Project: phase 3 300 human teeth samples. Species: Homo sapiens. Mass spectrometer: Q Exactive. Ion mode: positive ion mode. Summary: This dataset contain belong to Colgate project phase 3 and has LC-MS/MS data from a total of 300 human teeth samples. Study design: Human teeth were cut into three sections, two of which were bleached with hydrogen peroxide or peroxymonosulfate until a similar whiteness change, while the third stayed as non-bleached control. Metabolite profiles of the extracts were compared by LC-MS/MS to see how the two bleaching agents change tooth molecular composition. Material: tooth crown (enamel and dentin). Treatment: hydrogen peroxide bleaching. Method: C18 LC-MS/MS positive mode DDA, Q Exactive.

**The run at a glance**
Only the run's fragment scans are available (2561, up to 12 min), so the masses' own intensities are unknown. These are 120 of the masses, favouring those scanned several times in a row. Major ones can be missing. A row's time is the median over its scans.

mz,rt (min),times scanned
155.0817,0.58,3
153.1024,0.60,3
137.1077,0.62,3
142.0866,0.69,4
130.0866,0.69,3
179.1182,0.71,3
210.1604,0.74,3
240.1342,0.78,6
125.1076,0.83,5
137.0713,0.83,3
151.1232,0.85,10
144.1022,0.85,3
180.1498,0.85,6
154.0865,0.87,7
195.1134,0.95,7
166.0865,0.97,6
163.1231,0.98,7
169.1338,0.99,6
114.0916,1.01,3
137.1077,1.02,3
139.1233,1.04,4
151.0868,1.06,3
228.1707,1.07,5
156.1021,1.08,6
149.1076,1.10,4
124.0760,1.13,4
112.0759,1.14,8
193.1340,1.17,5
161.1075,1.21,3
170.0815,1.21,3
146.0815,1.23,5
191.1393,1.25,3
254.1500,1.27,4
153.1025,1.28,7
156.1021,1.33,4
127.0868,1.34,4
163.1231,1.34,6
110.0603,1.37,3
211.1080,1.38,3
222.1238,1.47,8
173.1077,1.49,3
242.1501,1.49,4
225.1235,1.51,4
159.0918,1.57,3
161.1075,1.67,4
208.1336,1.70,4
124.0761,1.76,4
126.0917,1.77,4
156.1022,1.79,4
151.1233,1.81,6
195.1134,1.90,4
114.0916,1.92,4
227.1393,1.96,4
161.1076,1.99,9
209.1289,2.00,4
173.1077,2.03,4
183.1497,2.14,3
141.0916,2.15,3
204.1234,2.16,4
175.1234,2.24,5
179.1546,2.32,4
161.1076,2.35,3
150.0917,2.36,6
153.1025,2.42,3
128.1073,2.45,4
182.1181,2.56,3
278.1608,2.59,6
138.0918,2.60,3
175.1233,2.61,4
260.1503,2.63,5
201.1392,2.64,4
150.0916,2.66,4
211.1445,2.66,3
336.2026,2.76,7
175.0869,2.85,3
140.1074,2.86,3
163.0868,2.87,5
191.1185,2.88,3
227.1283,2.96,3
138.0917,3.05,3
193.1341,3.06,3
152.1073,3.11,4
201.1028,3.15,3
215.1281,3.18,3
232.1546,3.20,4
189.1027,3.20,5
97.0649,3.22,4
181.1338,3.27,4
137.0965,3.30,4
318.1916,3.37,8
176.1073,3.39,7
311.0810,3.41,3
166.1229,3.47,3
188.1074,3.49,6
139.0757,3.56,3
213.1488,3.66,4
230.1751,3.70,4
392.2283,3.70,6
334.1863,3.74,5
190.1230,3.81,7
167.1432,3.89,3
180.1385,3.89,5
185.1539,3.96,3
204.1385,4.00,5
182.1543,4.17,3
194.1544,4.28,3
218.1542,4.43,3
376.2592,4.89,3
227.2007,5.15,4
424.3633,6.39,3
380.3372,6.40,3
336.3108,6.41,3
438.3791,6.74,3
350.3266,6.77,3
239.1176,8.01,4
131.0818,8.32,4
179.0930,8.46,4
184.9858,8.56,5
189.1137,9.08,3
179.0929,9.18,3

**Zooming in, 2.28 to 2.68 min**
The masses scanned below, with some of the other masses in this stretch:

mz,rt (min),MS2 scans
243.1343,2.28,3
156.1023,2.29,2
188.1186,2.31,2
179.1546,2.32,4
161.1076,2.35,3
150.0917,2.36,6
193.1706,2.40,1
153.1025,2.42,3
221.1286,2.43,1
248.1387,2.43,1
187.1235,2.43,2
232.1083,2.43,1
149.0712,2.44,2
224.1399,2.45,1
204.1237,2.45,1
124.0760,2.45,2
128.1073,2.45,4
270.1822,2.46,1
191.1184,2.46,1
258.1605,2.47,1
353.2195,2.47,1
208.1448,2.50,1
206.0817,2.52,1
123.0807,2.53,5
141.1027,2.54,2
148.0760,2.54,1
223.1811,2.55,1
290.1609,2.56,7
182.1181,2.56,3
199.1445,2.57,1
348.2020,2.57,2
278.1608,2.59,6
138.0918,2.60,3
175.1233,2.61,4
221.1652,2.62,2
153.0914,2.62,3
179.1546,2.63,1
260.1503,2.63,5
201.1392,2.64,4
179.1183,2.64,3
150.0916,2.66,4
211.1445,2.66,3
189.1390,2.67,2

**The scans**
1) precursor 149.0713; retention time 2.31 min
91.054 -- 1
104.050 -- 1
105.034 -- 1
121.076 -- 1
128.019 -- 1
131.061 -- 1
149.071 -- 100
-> Likely formula C8H8N2O ([M+H]+, ion C8H9N2O+).
Annotated peaks: 91.054 C7H7+ (CH2N2O lost); 104.050 C7H6N+ (CH3NO lost); 105.034 C7H5O+ (CH4N2 lost); 121.076 C7H9N2+ (CO lost); 131.061 C8H7N2+ (H2O lost); 149.071 C8H9N2O+ precursor

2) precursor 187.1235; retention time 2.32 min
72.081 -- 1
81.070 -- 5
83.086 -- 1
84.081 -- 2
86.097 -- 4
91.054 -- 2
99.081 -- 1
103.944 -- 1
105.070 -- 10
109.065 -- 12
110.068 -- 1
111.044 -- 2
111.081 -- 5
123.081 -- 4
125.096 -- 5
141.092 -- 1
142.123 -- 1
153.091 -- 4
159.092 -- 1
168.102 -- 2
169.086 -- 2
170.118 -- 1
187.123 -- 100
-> Neutral losses: C2H4 to 159.092. Fragments with one fitting formula: 159.092 C10H11N2+, 105.070 C8H9+, 91.054 C7H7+, 83.086 C6H11+, 81.070 C6H9+.

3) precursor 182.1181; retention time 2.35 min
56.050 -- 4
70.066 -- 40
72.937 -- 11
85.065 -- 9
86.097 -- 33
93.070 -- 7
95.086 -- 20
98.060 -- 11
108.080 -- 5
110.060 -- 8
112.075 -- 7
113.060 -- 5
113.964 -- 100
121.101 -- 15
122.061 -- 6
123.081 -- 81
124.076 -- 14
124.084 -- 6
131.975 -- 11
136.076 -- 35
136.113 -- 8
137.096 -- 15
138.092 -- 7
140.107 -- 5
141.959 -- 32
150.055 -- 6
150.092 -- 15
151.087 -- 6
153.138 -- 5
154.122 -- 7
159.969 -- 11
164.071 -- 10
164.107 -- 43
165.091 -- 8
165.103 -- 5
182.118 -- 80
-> Likely formula C10H15NO2 ([M+H]+, ion C10H16NO2+).
Annotated peaks: 56.050 C3H6N+ (C7H10O2 lost); 70.066 C4H8N+ (C6H8O2 lost); 85.065 C5H9O+ (C5H7NO lost); 86.097 C5H12N+ (C5H4O2 lost); 93.070 C7H9+ (C3H7NO2 lost); 95.086 C7H11+ (C3H5NO2 lost); 98.060 C5H8NO+ (C5H8O lost); 108.080 C7H10N+ (C3H6O2 lost); 110.060 C6H8NO+ (C4H8O lost); 112.075 C6H10NO+ (C4H6O lost); 113.060 C6H9O2+ (C4H7N lost); 121.101 C9H13+ (CH3NO2 lost); 122.061 C7H8NO+ (C3H8O lost); 123.081 C8H11O+ (C2H5NO lost); 124.076 C7H10NO+ (C3H6O lost); 136.076 C8H10NO+ (C2H6O lost); 136.113 C9H14N+ (CH2O2 lost); 137.096 C9H13O+ (CH3NO lost); 138.092 C8H12NO+ (C2H4O lost); 140.107 C8H14NO+ (C2H2O lost); 150.092 C9H12NO+ (CH4O lost); 154.122 C9H16NO+ (CO lost); 164.107 C10H14NO+ (H2O lost); 165.091 C10H13O2+ (NH3 lost); 182.118 C10H16NO2+ precursor

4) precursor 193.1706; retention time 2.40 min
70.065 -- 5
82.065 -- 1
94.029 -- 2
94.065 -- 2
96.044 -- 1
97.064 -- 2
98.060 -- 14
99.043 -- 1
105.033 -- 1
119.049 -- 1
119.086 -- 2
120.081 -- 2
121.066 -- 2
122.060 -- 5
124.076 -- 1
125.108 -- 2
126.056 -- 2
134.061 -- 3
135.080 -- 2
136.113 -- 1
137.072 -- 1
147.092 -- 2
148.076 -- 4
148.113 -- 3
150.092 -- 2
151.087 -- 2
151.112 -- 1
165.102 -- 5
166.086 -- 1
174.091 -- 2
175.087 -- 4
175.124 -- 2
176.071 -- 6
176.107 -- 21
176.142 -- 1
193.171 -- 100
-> Neutral losses: C2H7N to 148.113, C5H8 to 125.108. Fragments with one fitting formula: 148.113 C10H14N+, 136.113 C9H14N+, 125.108 C7H13N2+, 120.081 C8H10N+, 119.086 C9H11+, 94.065 C6H8N+, 82.065 C5H8N+, 70.065 C4H8N+.

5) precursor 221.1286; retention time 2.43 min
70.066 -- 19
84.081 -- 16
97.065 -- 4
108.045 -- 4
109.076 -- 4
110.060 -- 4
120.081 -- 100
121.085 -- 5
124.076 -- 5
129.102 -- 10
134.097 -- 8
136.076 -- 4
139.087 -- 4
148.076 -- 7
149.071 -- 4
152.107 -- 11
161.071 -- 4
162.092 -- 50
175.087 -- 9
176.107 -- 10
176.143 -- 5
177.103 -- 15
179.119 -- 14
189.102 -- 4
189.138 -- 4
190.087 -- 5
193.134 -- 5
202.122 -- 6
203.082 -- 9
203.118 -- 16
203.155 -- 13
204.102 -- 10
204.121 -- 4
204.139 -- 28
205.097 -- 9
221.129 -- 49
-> Likely formula C12H16N2O2 ([M+H]+, ion C12H17N2O2+).
Annotated peaks: 70.066 C4H8N+ (C8H9NO2 lost); 84.081 C5H10N+ (C7H7NO2 lost); 97.065 C6H9O+ (C6H8N2O lost); 110.060 C6H8NO+ (C6H9NO lost); 120.081 C8H10N+ (C4H7NO2 lost); 124.076 C7H10NO+ (C5H7NO lost); 129.102 C6H13N2O+ (C6H4O lost); 134.097 C9H12N+ (C3H5NO2 lost); 136.076 C8H10NO+ (C4H7NO lost); 139.087 C7H11N2O+ (C5H6O lost); 148.076 C9H10NO+ (C3H7NO lost); 149.071 C8H9N2O+ (C4H8O lost); 152.107 C9H14NO+ (C3H3NO lost); 161.071 C9H9N2O+ (C3H8O lost); 162.092 C10H12NO+ (C2H5NO lost); 175.087 C10H11N2O+ (C2H6O lost); 176.107 C11H14NO+ (CH3NO lost); 177.103 C10H13N2O+ (C2H4O lost); 179.119 C10H15N2O+ (C2H2O lost); 189.102 C11H13N2O+ (CH4O lost); 190.087 C11H12NO2+ (CH5N lost); 193.134 C11H17N2O+ (CO lost); 203.118 C12H15N2O+ (H2O lost); 204.102 C12H14NO2+ (NH3 lost); 205.097 C11H13N2O2+ (CH4 lost); 221.129 C12H17N2O2+ precursor

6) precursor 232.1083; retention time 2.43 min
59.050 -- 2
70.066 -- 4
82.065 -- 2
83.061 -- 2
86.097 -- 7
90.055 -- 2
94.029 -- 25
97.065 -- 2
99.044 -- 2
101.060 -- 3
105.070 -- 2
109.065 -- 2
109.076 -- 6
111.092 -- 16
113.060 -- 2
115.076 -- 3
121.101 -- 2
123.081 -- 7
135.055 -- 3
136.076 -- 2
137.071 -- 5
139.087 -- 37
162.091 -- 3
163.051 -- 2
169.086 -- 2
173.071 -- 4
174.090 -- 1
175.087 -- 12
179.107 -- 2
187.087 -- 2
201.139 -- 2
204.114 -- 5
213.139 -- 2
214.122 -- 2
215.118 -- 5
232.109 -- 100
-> Likely formula C12H13N3O2 ([M+H]+, ion C12H14N3O2+).
Annotated peaks: 59.050 C3H7O+ (C9H7N3O lost); 70.066 C4H8N+ (C8H6N2O2 lost); 82.065 C5H8N+ (C7H6N2O2 lost); 83.061 C4H7N2+ (C8H7NO2 lost); 90.055 C3H8NO2+ (C9H6N2 lost); 94.029 C5H4NO+ (C7H10N2O lost); 97.065 C6H9O+ (C6H5N3O lost); 99.044 C5H7O2+ (C7H7N3 lost); 101.060 C5H9O2+ (C7H5N3 lost); 105.070 C8H9+ (C4H5N3O2 lost); 109.065 C7H9O+ (C5H5N3O lost); 109.076 C6H9N2+ (C6H5NO2 lost); 111.092 C6H11N2+ (C6H3NO2 lost); 113.060 C6H9O2+ (C6H5N3 lost); 115.076 C6H11O2+ (C6H3N3 lost); 121.101 C9H13+ (C3HN3O2 lost); 123.081 C8H11O+ (C4H3N3O lost); 135.055 C7H7N2O+ (C5H7NO lost); 136.076 C8H10NO+ (C4H4N2O lost); 137.071 C7H9N2O+ (C5H5NO lost); 139.087 C7H11N2O+ (C5H3NO lost); 162.091 C10H12NO+ (C2H2N2O lost); 163.051 C8H7N2O2+ (C4H7N lost); 173.071 C10H9N2O+ (C2H5NO lost); 175.087 C10H11N2O+ (C2H3NO lost); 187.087 C11H11N2O+ (CH3NO lost); 204.114 C11H14N3O+ (CO lost); 232.109 C12H14N3O2+ precursor

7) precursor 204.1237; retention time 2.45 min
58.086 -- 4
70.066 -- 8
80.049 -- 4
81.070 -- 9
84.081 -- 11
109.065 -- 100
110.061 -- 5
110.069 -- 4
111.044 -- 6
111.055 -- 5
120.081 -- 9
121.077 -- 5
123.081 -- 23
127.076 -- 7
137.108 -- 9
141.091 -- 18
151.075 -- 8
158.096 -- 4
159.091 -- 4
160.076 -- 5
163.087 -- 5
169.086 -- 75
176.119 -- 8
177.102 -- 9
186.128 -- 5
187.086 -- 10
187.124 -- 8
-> Ranked ion formulas (unconfirmed): C9H18NO4+, score 0.42. Neutral losses: H2O + NH3 to 169.086. Fragments with one fitting formula: 141.091 C8H13O2+, 137.108 C8H13N2+, 127.076 C7H11O2+, 84.081 C5H10N+, 81.070 C6H9+, 70.066 C4H8N+.

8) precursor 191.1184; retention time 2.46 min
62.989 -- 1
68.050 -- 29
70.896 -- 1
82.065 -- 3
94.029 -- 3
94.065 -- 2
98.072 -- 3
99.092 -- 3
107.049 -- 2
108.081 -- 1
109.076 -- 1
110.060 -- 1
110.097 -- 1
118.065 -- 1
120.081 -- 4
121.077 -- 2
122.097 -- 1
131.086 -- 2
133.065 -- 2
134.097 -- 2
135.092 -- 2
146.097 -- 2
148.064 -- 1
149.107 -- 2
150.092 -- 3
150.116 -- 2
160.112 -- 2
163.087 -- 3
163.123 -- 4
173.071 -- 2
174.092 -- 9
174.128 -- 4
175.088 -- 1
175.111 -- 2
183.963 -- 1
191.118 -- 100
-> The ion is C11H15N2O+.
Annotated peaks: 68.050 C4H6N+ (C7H9NO lost); 82.065 C5H8N+ (C6H7NO lost); 94.029 C5H4NO+ (C6H11N lost); 94.065 C6H8N+ (C5H7NO lost); 99.092 C5H11N2+ (C6H4O lost); 107.049 C7H7O+ (C4H8N2 lost); 108.081 C7H10N+ (C4H5NO lost); 109.076 C6H9N2+ (C5H6O lost); 110.060 C6H8NO+ (C5H7N lost); 110.097 C7H12N+ (C4H3NO lost); 118.065 C8H8N+ (C3H7NO lost); 120.081 C8H10N+ (C3H5NO lost); 121.077 C7H9N2+ (C4H6O lost); 122.097 C8H12N+ (C3H3NO lost); 131.086 C10H11+ (CH4N2O lost); 133.065 C9H9O+ (C2H6N2 lost); 134.097 C9H12N+ (C2H3NO lost); 135.092 C8H11N2+ (C3H4O lost); 146.097 C10H12N+ (CH3NO lost); 149.107 C9H13N2+ (C2H2O lost); 150.092 C9H12NO+ (C2H3N lost); 163.087 C9H11N2O+ (C2H4 lost); 163.123 C10H15N2+ (CO lost); 174.092 C11H12NO+ (NH3 lost); 175.088 C10H11N2O+ (CH4 lost); 191.118 C11H15N2O+ precursor

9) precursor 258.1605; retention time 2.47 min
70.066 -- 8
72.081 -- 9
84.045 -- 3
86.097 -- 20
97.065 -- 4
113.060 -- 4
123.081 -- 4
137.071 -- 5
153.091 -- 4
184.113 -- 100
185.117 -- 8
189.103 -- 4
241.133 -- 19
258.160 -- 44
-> Tentative composition C15H20N3O+.
Annotated peaks: 70.066 C4H8N+ (C11H12N2O lost); 72.081 C4H10N+ (C11H10N2O lost); 86.097 C5H12N+ (C10H8N2O lost); 137.071 C7H9N2O+ (C8H11N lost); 184.113 C13H14N+ (C2H6N2O lost); 189.103 C11H13N2O+ (C4H7N lost); 241.133 C15H17N2O+ (NH3 lost); 258.160 C15H20N3O+ precursor

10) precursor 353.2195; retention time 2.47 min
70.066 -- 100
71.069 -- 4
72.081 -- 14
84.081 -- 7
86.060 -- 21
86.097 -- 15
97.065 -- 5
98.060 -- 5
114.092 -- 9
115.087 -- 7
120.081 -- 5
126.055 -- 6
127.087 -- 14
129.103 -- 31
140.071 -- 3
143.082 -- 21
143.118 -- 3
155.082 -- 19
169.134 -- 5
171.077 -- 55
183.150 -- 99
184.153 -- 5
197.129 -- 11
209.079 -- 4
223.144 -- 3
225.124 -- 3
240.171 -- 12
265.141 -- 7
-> Likely formula C17H28N4O4 ([M+H]+, ion C17H29N4O4+).
Annotated peaks: 70.066 C4H8N+; 72.081 C4H10N+; 84.081 C5H10N+; 86.060 C4H8NO+; 86.097 C5H12N+; 97.065 C6H9O+; 98.060 C5H8NO+; 114.092 C6H12NO+; 115.087 C5H11N2O+; 120.081 C8H10N+; 126.055 C6H8NO2+; 127.087 C6H11N2O+; 129.103 C6H13N2O+; 143.082 C6H11N2O2+; 155.082 C7H11N2O2+ (C10H18N2O2 lost); 169.134 C9H17N2O+ (C8H12N2O3 lost); 171.077 C7H11N2O3+ (C10H18N2O lost); 183.150 C10H19N2O+ (C7H10N2O3 lost); 197.129 C10H17N2O2+ (C7H12N2O2 lost); 240.171 C12H22N3O2+ (C5H7NO2 lost)

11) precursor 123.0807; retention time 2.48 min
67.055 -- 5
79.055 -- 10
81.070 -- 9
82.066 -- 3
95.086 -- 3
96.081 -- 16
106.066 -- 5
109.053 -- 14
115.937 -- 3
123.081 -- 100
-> The ion is C8H11O+. Possibly formed in the source.

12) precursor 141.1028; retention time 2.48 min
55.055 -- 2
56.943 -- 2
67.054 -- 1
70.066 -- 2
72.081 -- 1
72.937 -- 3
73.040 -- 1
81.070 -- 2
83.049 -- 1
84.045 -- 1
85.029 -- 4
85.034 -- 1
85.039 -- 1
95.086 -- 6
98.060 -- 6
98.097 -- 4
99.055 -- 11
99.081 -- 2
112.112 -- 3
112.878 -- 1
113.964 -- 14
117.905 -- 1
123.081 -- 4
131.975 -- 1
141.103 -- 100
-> Likely formula C7H12N2O ([M+H]+, ion C7H13N2O+).

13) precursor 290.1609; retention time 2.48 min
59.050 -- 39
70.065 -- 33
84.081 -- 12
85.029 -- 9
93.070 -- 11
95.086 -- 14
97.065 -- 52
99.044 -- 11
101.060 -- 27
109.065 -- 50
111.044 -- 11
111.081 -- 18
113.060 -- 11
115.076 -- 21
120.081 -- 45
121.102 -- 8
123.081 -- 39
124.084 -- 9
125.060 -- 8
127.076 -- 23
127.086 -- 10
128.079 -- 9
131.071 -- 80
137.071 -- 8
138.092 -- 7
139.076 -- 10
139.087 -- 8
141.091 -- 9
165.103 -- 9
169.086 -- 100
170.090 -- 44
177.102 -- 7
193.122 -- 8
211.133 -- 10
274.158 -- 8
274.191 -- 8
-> The ion is C13H24NO6+.
Annotated peaks: 59.050 C3H7O+; 85.029 C4H5O2+; 93.070 C7H9+ (C6H15NO6 lost); 95.086 C7H11+ (C6H13NO6 lost); 97.065 C6H9O+ (C7H15NO5 lost); 99.044 C5H7O2+ (C8H17NO4 lost); 101.060 C5H9O2+ (C8H15NO4 lost); 109.065 C7H9O+ (C6H15NO5 lost); 111.044 C6H7O2+ (C7H17NO4 lost); 111.081 C7H11O+ (C6H13NO5 lost); 113.060 C6H9O2+ (C7H15NO4 lost); 115.076 C6H11O2+ (C7H13NO4 lost); 121.102 C9H13+ (C4H11NO6 lost); 123.081 C8H11O+ (C5H13NO5 lost); 125.060 C7H9O2+ (C6H15NO4 lost); 127.076 C7H11O2+ (C6H13NO4 lost); 131.071 C6H11O3+ (C7H13NO3 lost); 139.076 C8H11O2+ (C5H13NO4 lost); 141.091 C8H13O2+ (C5H11NO4 lost); 169.086 C9H13O3+ (C4H11NO3 lost); 193.122 C12H17O2+; 211.133 C12H19O3+ (CH5NO3 lost)

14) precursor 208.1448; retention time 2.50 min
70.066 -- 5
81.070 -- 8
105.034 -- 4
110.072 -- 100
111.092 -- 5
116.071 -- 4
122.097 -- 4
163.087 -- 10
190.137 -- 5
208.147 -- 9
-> Likely formula C11H17N3O ([M+H]+, ion C11H18N3O+).
Annotated peaks: 70.066 C4H8N+ (C7H10N2O lost); 81.070 C6H9+ (C5H9N3O lost); 110.072 C5H8N3+ (C6H10O lost); 111.092 C6H11N2+ (C5H7NO lost); 122.097 C8H12N+ (C3H6N2O lost); 163.087 C9H11N2O+ (C2H7N lost); 208.147 C11H18N3O+ precursor

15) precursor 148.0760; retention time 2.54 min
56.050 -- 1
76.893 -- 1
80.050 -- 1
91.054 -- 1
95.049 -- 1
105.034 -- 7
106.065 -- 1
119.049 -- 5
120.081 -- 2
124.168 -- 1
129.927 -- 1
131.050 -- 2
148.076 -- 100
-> The ion is C9H10NO+.
Annotated peaks: 56.050 C3H6N+ (C6H4O lost); 80.050 C5H6N+ (C4H4O lost); 91.054 C7H7+ (C2H3NO lost); 95.049 C6H7O+ (C3H3N lost); 105.034 C7H5O+ (C2H5N lost); 106.065 C7H8N+ (C2H2O lost); 119.049 C8H7O+ (CH3N lost); 120.081 C8H10N+ (CO lost); 131.050 C9H7O+ (NH3 lost); 148.076 C9H10NO+ precursor

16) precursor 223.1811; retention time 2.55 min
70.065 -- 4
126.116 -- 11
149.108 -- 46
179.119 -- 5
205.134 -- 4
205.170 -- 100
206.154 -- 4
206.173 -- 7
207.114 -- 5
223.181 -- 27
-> Likely formula C13H22N2O ([M+H]+, ion C13H23N2O+).
Annotated peaks: 149.108 C9H13N2+ (C4H10O lost); 179.119 C10H15N2O+ (C3H8 lost); 205.170 C13H21N2+ (H2O lost); 206.154 C13H20NO+ (NH3 lost); 223.181 C13H23N2O+ precursor

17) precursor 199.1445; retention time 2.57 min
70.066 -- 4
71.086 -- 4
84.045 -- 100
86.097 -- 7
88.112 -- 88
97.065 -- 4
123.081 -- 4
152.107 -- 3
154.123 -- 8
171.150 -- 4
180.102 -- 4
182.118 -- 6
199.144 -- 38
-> This mass peaks at the same time as that of scan 3, and the two masses fit one molecule, C10H15NO2, as [M+H]+ there and [M+NH4]+ here. So this ion is probably C10H19N2O2+.
Annotated peaks: 70.066 C4H8N+ (C6H11NO2 lost); 84.045 C4H6NO+ (C6H13NO lost); 86.097 C5H12N+ (C5H7NO2 lost); 88.112 C5H14N+ (C5H5NO2 lost); 123.081 C8H11O+ (C2H8N2O lost); 154.123 C9H16NO+ (CH3NO lost); 182.118 C10H16NO2+ (NH3 lost); 199.144 C10H19N2O2+ precursor

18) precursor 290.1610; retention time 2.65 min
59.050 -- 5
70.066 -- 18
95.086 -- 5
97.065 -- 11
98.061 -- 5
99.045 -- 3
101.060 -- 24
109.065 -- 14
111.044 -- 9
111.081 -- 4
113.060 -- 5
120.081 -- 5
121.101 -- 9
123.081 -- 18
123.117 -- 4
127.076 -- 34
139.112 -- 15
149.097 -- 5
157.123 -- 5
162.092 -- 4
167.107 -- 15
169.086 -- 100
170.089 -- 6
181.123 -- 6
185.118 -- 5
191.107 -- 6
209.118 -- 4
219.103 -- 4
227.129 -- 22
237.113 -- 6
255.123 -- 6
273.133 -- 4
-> Likely formula C13H20O6 ([M+NH4]+, ion C13H24NO6+).
Structure candidates for C13H20O6 [M+NH4]+, most likely first: 0.05 6,8-dioxotridecanedioic acid, O=C(O)CCCCC(=O)CC(=O)CCCCC(=O)O; 0.03 CCC1CC(=O)OC(C)CC(=O)OC(C)CC(=O)O1; 0.03 CC(C)(CC(=O)CC(=O)CC(C)(C)C(=O)O)C(=O)O (in silico); 0.89 none of these
Annotated peaks: 59.050 C3H7O+; 95.086 C7H11+ (C6H13NO6 lost); 97.065 C6H9O+ (C7H15NO5 lost); 101.060 C5H9O2+ (C8H15NO4 lost); 109.065 C7H9O+ (C6H15NO5 lost); 111.044 C6H7O2+ (C7H17NO4 lost); 111.081 C7H11O+ (C6H13NO5 lost); 113.060 C6H9O2+ (C7H15NO4 lost); 121.101 C9H13+ (C4H11NO6 lost); 123.081 C8H11O+ (C5H13NO5 lost); 123.117 C9H15+ (C4H9NO6 lost); 127.076 C7H11O2+ (C6H13NO4 lost); 139.112 C9H15O+ (C4H9NO5 lost); 149.097 C10H13O+; 157.123 C9H17O2+ (C4H7NO4 lost); 162.092 C10H12NO+; 167.107 C10H15O2+ (C3H9NO4 lost); 169.086 C9H13O3+ (C4H11NO3 lost); 181.123 C11H17O2+ (C2H7NO4 lost); 185.118 C10H17O3+ (C3H7NO3 lost); 191.107 C12H15O2+; 227.129 C12H19O4+ (CH5NO2 lost); 237.113 C13H17O4+ (2 H2O + NH3 lost); 255.123 C13H19O5+ (H2O + NH3 lost)

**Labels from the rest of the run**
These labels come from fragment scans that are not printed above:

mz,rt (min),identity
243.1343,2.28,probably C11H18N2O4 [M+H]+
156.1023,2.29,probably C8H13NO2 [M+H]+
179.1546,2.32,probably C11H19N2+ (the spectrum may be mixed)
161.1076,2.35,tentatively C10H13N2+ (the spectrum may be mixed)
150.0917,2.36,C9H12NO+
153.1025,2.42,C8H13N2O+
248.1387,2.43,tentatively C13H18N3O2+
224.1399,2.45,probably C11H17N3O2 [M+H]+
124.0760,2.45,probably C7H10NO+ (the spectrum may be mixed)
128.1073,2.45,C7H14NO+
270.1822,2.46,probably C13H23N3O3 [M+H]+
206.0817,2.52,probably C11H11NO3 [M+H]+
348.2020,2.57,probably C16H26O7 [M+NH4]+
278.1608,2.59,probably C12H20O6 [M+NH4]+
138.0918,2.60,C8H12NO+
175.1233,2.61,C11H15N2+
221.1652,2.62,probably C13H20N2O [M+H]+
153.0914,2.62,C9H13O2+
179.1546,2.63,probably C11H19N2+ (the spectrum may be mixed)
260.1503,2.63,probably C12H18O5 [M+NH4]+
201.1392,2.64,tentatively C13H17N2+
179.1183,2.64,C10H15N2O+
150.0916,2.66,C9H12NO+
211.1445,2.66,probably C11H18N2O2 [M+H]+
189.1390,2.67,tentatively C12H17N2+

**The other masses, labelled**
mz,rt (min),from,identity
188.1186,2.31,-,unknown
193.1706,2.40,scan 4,unknown
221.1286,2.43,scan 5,probably C12H16N2O2 [M+H]+
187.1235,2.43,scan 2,unknown
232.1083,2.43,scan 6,probably C12H13N3O2 [M+H]+
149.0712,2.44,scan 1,probably C8H8N2O [M+H]+
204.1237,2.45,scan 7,unknown
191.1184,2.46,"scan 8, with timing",probably [M+H-NH3]+ of the molecule that gives 208.1448 (C11H17N3O)
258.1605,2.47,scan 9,tentatively C15H20N3O+
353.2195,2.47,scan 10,probably C17H28N4O4 [M+H]+
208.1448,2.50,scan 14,probably C11H17N3O [M+H]+
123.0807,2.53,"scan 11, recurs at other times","probably C8H11O+ (perhaps background, or a peak's tail)"
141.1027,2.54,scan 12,probably C7H12N2O [M+H]+
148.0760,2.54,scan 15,C9H10NO+
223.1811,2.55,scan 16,probably C13H22N2O [M+H]+
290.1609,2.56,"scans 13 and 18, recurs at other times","probably C13H20O6 [M+NH4]+ (perhaps background, or a peak's tail)"
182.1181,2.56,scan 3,probably C10H15NO2 [M+H]+
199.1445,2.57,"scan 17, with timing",probably [M+NH4]+ of the molecule that gives 182.1181 (C10H15NO2)

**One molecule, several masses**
- At 2.50 min, 2 masses probably come from one molecule, C11H17N3O: 208.1448 [M+H]+ and 191.1184 [M+H-NH3]+.
- At 2.56 min, 2 masses probably come from one molecule, C10H15NO2: 182.1181 [M+H]+ and 199.1445 [M+NH4]+.